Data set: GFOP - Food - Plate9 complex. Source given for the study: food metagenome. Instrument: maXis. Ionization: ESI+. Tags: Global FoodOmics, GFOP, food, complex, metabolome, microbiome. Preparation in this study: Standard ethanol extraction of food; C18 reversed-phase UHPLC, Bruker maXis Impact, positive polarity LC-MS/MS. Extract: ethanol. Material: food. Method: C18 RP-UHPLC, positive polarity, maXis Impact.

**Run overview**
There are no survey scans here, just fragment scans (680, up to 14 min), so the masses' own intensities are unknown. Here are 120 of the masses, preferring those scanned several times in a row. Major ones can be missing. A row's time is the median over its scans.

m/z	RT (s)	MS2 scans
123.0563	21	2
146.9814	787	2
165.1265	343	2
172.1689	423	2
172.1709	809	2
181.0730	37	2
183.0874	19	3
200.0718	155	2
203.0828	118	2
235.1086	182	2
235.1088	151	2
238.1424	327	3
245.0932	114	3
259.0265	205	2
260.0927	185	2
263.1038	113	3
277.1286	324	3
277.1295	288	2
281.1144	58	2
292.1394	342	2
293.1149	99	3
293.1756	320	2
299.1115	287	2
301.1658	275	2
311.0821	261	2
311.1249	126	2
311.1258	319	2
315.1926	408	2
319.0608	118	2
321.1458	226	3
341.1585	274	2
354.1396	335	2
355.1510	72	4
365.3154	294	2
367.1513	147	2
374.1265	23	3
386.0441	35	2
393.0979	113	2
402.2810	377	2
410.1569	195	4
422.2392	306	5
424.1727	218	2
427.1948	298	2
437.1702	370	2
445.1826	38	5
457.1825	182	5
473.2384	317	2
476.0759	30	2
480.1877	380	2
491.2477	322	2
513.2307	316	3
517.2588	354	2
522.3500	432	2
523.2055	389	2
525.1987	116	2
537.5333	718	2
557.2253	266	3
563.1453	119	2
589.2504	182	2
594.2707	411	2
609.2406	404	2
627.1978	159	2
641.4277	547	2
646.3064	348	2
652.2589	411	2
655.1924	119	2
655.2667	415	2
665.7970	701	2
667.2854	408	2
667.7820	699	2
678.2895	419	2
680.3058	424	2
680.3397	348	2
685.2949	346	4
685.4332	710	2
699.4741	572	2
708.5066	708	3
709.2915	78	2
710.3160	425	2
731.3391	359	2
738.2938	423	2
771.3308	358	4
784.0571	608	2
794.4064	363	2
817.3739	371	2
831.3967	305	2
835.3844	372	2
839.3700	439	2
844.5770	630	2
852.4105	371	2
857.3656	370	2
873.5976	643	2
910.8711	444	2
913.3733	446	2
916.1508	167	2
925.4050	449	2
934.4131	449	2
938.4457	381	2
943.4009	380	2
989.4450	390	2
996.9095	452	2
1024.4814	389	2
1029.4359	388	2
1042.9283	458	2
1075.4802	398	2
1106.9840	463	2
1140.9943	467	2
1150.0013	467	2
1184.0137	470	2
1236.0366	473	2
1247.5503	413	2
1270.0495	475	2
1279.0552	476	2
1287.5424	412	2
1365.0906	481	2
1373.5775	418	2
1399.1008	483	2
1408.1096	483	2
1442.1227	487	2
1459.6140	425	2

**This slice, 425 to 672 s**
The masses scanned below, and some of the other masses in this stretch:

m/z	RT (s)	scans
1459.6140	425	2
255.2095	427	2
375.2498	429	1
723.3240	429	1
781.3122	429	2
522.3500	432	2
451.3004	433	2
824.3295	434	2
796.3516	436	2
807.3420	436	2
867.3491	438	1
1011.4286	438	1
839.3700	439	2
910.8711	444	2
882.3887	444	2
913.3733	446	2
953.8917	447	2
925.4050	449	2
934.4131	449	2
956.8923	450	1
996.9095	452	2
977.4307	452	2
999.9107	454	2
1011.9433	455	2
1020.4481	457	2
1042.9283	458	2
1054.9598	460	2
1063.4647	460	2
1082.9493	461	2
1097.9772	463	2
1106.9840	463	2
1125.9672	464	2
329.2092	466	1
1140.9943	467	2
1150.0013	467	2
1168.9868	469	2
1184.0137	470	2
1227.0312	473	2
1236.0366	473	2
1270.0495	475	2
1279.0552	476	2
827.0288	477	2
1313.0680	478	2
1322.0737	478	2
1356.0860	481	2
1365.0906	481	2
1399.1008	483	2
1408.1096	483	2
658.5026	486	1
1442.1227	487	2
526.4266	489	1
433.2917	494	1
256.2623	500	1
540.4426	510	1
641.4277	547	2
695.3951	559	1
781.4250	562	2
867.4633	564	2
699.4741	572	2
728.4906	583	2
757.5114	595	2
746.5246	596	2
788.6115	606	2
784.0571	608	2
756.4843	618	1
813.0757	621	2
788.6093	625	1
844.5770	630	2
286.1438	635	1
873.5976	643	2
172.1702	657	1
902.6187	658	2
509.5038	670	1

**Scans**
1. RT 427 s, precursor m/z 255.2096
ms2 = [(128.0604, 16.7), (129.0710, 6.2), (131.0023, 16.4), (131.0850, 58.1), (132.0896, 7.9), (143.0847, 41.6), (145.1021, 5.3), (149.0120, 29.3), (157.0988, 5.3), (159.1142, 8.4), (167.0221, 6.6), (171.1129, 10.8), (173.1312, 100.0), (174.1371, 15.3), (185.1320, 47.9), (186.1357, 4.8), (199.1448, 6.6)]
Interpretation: Tentative formulas, best first: C14H27N2O2+, score 0.12. Fragments with one fitting formula: 129.0710 C10H9+.

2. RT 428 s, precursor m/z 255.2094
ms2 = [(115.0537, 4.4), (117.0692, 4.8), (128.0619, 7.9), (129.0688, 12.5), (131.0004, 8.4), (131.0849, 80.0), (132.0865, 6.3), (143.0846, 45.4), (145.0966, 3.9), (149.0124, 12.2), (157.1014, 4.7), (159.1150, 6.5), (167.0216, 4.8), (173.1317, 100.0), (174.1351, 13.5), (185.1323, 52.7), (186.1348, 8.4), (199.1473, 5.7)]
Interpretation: Composition C19H27+; not identified further. Confidence 0.99.
Structure candidates, most likely first: 18-Norabieta-8,11,13-trien-4-ol, CC(C)c1ccc2c(c1)CCC1C(C)(O)CCCC21C as [M+H-H2O]+ 31% | CC1=CCCC2(C)c3ccc(C(C)C)cc3CCC12 as [M+H]+ (in silico) 6% | CC1=CCC2(C)c3ccc(C(C)C)cc3CCC2C1 as [M+H]+ 4% | not listed 59%
Assigned peaks: 199.1473 C15H19+ loss of C4H8 | 185.1323 C14H17+ loss of C5H10 | 173.1317 C13H17+ loss of C6H10 | 157.1014 C12H13+ loss of C7H14 | 143.0846 C11H11+ | 131.0849 C10H11+ | 129.0688 C10H9+ | 117.0692 C9H9+ | 115.0537 C9H7+

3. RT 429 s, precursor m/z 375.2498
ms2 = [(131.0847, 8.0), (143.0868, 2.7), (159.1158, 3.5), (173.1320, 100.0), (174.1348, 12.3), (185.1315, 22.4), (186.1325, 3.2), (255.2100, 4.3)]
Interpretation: Likely formula C23H34O4 ([M+H]+, ion C23H35O4+). Confidence 0.99.
Assigned peaks: 255.2100 C19H27+ | 185.1315 C14H17+ | 173.1320 C13H17+ | 131.0847 C10H11+

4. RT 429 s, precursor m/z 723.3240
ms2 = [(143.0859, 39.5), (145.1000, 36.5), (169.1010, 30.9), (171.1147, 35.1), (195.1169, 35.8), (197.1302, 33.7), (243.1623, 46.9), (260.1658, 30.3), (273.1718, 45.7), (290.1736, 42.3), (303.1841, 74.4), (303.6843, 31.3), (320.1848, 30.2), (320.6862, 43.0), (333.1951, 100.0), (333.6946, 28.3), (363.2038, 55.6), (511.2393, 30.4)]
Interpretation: Tentative formulas, best first: C34H52NaO15+, score 0.09.

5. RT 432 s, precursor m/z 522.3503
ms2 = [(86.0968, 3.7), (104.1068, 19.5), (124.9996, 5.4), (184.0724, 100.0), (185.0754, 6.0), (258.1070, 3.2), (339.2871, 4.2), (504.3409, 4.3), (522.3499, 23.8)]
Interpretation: Composition C26H53NO7P+; not identified further. Confidence 1.00.
Assigned peaks: 339.2871 C21H39O3+ | 184.0724 C5H15NO4P+ | 124.9996 C2H6O4P+ | 104.1068 C5H14NO+

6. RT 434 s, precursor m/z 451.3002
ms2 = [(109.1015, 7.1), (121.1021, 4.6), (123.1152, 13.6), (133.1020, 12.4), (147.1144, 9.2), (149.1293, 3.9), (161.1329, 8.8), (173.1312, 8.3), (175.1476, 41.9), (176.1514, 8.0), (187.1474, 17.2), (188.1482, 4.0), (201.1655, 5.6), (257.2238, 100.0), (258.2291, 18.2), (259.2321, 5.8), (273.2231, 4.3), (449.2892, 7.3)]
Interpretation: Tentative formulas, best first: C25H43N2O3S+, score 0.18.

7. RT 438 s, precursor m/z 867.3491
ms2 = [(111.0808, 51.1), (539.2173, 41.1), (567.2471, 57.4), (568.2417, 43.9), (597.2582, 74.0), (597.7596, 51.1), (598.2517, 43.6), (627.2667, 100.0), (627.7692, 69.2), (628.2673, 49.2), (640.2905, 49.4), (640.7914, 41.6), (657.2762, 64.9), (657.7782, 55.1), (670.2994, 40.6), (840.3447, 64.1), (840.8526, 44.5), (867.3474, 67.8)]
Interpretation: Precursor loses HCN to 840.3447.

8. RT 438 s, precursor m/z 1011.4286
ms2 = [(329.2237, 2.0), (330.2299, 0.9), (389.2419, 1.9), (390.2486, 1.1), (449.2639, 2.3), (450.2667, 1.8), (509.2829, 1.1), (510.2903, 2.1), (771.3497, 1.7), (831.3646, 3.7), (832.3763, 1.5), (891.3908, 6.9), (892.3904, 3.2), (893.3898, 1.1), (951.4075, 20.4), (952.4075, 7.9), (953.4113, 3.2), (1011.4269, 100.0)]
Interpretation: Precursor loses C2H4O2 to 951.4075, C6H12O6 to 831.3646.

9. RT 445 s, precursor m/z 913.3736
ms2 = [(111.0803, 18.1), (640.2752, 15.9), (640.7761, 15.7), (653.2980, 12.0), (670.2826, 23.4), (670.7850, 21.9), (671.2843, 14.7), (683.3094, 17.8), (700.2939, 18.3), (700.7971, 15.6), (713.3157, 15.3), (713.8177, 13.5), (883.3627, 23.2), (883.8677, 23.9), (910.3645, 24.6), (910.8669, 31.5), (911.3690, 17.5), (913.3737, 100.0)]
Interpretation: Precursor loses CH2O to 883.3627.

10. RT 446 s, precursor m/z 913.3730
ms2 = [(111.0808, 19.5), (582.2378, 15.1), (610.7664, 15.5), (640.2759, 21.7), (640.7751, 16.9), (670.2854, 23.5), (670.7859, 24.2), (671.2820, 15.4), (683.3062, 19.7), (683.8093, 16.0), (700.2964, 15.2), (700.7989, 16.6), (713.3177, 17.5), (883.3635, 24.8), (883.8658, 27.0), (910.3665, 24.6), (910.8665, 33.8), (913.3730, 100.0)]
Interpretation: Precursor loses CH2O to 883.3635.

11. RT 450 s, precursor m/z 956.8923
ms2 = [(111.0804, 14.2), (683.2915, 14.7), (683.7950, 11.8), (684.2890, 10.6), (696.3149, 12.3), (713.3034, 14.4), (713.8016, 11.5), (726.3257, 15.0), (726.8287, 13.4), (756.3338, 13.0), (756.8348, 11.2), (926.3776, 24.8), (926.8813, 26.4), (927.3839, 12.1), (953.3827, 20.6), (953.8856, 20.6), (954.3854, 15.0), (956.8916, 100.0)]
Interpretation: Precursor loses CH2O to 926.8813.

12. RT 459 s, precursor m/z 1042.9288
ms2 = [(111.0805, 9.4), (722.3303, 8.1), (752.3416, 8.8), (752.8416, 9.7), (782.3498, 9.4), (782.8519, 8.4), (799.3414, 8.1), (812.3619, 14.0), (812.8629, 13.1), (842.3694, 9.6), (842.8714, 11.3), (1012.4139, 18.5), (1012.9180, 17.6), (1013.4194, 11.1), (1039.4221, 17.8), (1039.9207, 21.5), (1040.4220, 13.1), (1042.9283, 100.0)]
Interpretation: Precursor loses CH2O to 1012.9180.

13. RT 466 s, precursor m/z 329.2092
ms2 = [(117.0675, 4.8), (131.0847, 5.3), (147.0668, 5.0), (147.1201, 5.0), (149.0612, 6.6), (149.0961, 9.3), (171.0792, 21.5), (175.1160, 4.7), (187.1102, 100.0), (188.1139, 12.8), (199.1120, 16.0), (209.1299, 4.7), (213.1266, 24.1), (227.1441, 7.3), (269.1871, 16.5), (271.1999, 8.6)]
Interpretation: Tentative formulas, best first: C16H29N2O5+, score 0.23. Precursor loses C2H4O2 to 269.1871.

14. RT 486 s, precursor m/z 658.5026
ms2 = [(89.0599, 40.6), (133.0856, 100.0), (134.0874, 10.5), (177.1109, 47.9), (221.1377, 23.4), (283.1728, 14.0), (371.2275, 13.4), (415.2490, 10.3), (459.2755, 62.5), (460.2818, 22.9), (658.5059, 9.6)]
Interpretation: Tentative composition C33H72NO11+. Confidence 0.78.
Assigned peaks: 658.5059 C33H72NO11+ (precursor) | 371.2275 C16H35O9+ | 283.1728 C19H23O2+ | 221.1377 C10H21O5+ | 133.0856 C6H13O3+ | 89.0599 C4H9O2+

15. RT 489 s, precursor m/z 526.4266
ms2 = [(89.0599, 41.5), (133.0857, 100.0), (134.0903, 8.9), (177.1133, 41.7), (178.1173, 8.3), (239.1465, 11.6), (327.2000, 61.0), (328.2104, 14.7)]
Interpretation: Likely formula C27H56O8 ([M+NH4]+, ion C27H60NO8+). Confidence 0.96. Likely class: Organooxygen compounds.
Structure candidates for C27H56O8 [M+NH4]+, most likely first: CCCCCCCCCCCCCOCCOCCOCCOCCOCCOCCOCCO 19% | CCCCCCCCCCCC(C)OCCOCCOCCOCCOCCOCCOCCO (in silico) 10% | not listed 71%
Assigned peaks: 327.2000 C14H31O8+

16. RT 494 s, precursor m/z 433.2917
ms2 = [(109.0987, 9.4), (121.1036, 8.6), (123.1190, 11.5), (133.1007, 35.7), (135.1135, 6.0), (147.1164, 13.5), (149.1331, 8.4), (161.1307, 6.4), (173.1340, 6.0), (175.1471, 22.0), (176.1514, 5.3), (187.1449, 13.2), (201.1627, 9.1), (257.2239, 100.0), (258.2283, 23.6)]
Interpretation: Fragments with one fitting formula: 123.1190 C9H15+, 121.1036 C9H13+.

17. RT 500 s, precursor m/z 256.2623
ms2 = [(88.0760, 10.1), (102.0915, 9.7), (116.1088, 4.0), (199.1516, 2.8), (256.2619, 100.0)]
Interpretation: Likely formula C16H33NO ([M+H]+, ion C16H34NO+). Confidence 0.99. Likely class: Fatty Acyls.
Assigned peaks: 256.2619 C16H34NO+ (precursor) | 116.1088 C6H14NO+ | 102.0915 C5H12NO+ | 88.0760 C4H10NO+

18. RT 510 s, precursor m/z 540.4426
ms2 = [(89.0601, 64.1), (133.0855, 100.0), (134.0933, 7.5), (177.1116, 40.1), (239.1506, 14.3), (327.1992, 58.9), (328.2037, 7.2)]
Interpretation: Tentatively CCCCCCCCCCCCCCOCCOCCOCCOCCOCCOCCOCCO or a related isomer (C28H58O8, [M+NH4]+). Confidence 0.59.
Assigned peaks: 327.1992 C14H31O8+ | 239.1506 C10H23O6+

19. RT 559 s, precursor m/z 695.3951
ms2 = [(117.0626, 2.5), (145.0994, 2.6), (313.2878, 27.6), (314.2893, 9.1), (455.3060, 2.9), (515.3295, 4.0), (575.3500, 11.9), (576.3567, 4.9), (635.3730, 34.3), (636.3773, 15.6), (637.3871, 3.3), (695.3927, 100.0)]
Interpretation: Precursor loses C2H4O2 to 635.3730, C6H12O6 to 515.3295.

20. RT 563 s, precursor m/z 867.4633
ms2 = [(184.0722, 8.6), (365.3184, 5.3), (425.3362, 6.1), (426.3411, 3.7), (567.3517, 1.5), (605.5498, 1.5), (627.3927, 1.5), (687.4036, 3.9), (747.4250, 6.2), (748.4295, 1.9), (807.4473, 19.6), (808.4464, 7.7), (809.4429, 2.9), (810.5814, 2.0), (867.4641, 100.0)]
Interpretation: Precursor loses C2H4O2 to 807.4473, C6H12O6 to 687.4036.

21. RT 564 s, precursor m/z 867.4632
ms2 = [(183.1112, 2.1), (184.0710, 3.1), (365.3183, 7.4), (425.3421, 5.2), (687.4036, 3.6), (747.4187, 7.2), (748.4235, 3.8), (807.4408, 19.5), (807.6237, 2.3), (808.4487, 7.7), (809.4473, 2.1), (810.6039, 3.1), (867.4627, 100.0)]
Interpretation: Precursor loses C2H4O2 to 807.4408, C6H12O6 to 687.4036.

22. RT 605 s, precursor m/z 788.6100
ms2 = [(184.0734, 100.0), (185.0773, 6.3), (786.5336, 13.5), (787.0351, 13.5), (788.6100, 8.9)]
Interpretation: Tentative composition C44H85NO8P+. What was isolated is the M+2 isotope of that ion. Confidence 0.78.

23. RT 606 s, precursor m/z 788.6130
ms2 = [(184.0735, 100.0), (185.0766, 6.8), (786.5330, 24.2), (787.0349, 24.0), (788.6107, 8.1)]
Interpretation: Tentative composition C44H85NO8P+. What was isolated is the M+2 isotope of that ion. Confidence 0.69.

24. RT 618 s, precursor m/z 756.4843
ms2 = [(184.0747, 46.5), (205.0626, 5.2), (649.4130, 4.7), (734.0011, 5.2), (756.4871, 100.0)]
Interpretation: Probably PS 34:4, C40H70NO10P, as [M+H]+. Confidence 0.78.
Assigned peaks: 756.4871 C40H71NO10P+ (precursor) | 649.4130 C33H62O10P+ | 205.0626 C8H14O4P+

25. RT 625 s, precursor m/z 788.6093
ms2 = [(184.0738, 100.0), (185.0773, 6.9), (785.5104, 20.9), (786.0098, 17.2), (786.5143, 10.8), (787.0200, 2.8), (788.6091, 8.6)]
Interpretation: Likely formula C44H86NO8P ([M+H]+, ion C44H87NO8P+). Confidence 0.97.
Assigned peaks: 184.0738 C5H15NO4P+

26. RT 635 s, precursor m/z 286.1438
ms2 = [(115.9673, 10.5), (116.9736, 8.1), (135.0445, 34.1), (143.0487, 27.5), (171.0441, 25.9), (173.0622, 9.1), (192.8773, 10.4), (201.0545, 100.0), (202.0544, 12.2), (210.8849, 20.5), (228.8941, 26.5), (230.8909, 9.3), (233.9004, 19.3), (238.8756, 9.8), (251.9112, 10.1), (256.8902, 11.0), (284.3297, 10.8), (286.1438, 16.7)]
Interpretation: Composition C17H20NO3+; not identified further. Confidence 1.00.
Assigned peaks: 286.1438 C17H20NO3+ (precursor) | 201.0545 C12H9O3+ loss of C5H11N | 173.0622 C11H9O2+ | 171.0441 C11H7O2+ | 143.0487 C10H7O+ | 135.0445 C8H7O2+

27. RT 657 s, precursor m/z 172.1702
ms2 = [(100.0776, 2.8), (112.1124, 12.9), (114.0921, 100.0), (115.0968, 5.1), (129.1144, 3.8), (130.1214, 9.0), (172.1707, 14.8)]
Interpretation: Likely formula C10H21NO ([M+H]+, ion C10H22NO+). Confidence 0.98.
Structure candidates for C10H21NO [M+H]+, most likely first: WS-23, CNC(=O)C(C)(C(C)C)C(C)C 26% | not listed 74%
Assigned peaks: 172.1707 C10H22NO+ (precursor) | 114.0921 C6H12NO+ loss of C4H10 | 112.1124 C7H14N+ loss of C3H8O

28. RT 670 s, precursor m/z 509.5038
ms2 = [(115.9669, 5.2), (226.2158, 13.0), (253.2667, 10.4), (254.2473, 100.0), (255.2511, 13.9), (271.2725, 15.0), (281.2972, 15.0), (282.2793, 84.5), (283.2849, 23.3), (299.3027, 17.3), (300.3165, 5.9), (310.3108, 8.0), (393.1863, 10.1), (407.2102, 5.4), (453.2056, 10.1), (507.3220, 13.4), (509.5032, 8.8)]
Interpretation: Likely formula C32H64N2O2 ([M+H]+, ion C32H65N2O2+). Confidence 0.94.
Structure candidates for C32H64N2O2 [M+H]+, most likely first: N-[2-(tetradecanoylamino)ethyl]hexadecanamide, CCCCCCCCCCCCCCCC(=O)NCCNC(=O)CCCCCCCCCCCCC 50% | not listed 50%
Assigned peaks: 509.5032 C32H65N2O2+ (precursor) | 310.3108 C20H40NO+ | 282.2793 C18H36NO+ | 281.2972 C18H37N2+ | 254.2473 C16H32NO+ | 253.2667 C16H33N2+ | 226.2158 C14H28NO+

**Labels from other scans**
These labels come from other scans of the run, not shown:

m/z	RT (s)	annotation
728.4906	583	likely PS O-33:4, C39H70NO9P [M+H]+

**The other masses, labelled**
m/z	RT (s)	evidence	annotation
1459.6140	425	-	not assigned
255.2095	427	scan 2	C19H27+
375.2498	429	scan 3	probably C23H34O4 [M+H]+
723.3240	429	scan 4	not assigned
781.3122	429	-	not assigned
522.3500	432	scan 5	C26H53NO7P+
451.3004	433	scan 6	not assigned
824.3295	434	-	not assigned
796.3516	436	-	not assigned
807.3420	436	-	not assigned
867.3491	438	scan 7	not assigned
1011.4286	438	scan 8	not assigned
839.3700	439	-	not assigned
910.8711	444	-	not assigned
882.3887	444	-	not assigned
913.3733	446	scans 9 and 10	not assigned
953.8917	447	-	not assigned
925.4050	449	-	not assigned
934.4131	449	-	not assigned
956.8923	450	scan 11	not assigned
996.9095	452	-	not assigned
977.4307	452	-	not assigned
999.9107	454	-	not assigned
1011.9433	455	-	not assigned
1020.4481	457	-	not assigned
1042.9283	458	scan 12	not assigned
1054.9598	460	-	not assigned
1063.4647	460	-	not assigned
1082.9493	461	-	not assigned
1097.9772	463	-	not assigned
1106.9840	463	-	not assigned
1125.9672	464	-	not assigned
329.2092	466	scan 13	not assigned
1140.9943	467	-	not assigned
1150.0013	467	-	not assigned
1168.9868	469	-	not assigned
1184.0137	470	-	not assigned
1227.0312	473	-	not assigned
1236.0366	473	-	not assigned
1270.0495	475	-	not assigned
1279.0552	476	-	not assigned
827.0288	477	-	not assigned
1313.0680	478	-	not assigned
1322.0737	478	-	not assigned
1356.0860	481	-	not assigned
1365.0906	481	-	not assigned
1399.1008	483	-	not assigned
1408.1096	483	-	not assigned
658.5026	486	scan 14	tentatively C33H72NO11+
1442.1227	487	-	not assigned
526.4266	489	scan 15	probably C27H56O8 [M+NH4]+
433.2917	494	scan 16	not assigned
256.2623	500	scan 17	probably C16H33NO [M+H]+
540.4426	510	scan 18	tentatively CCCCCCCCCCCCCCOCCOCCOCCOCCOCCOCCOCCO or an isomer, C28H58O8 [M+NH4]+, usually a lab contaminant
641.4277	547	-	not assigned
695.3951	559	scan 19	not assigned
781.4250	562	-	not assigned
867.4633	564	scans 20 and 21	not assigned
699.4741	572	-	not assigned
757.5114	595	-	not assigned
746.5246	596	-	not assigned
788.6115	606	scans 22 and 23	perhaps an isotope peak of C44H85NO8P+
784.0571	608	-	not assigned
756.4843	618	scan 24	likely PS 34:4, C40H70NO10P [M+H]+
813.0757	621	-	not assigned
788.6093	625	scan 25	probably C44H86NO8P [M+H]+
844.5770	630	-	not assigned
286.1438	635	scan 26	C17H20NO3+
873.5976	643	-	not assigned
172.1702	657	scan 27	probably C10H21NO [M+H]+
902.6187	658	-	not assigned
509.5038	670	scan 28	probably C32H64N2O2 [M+H]+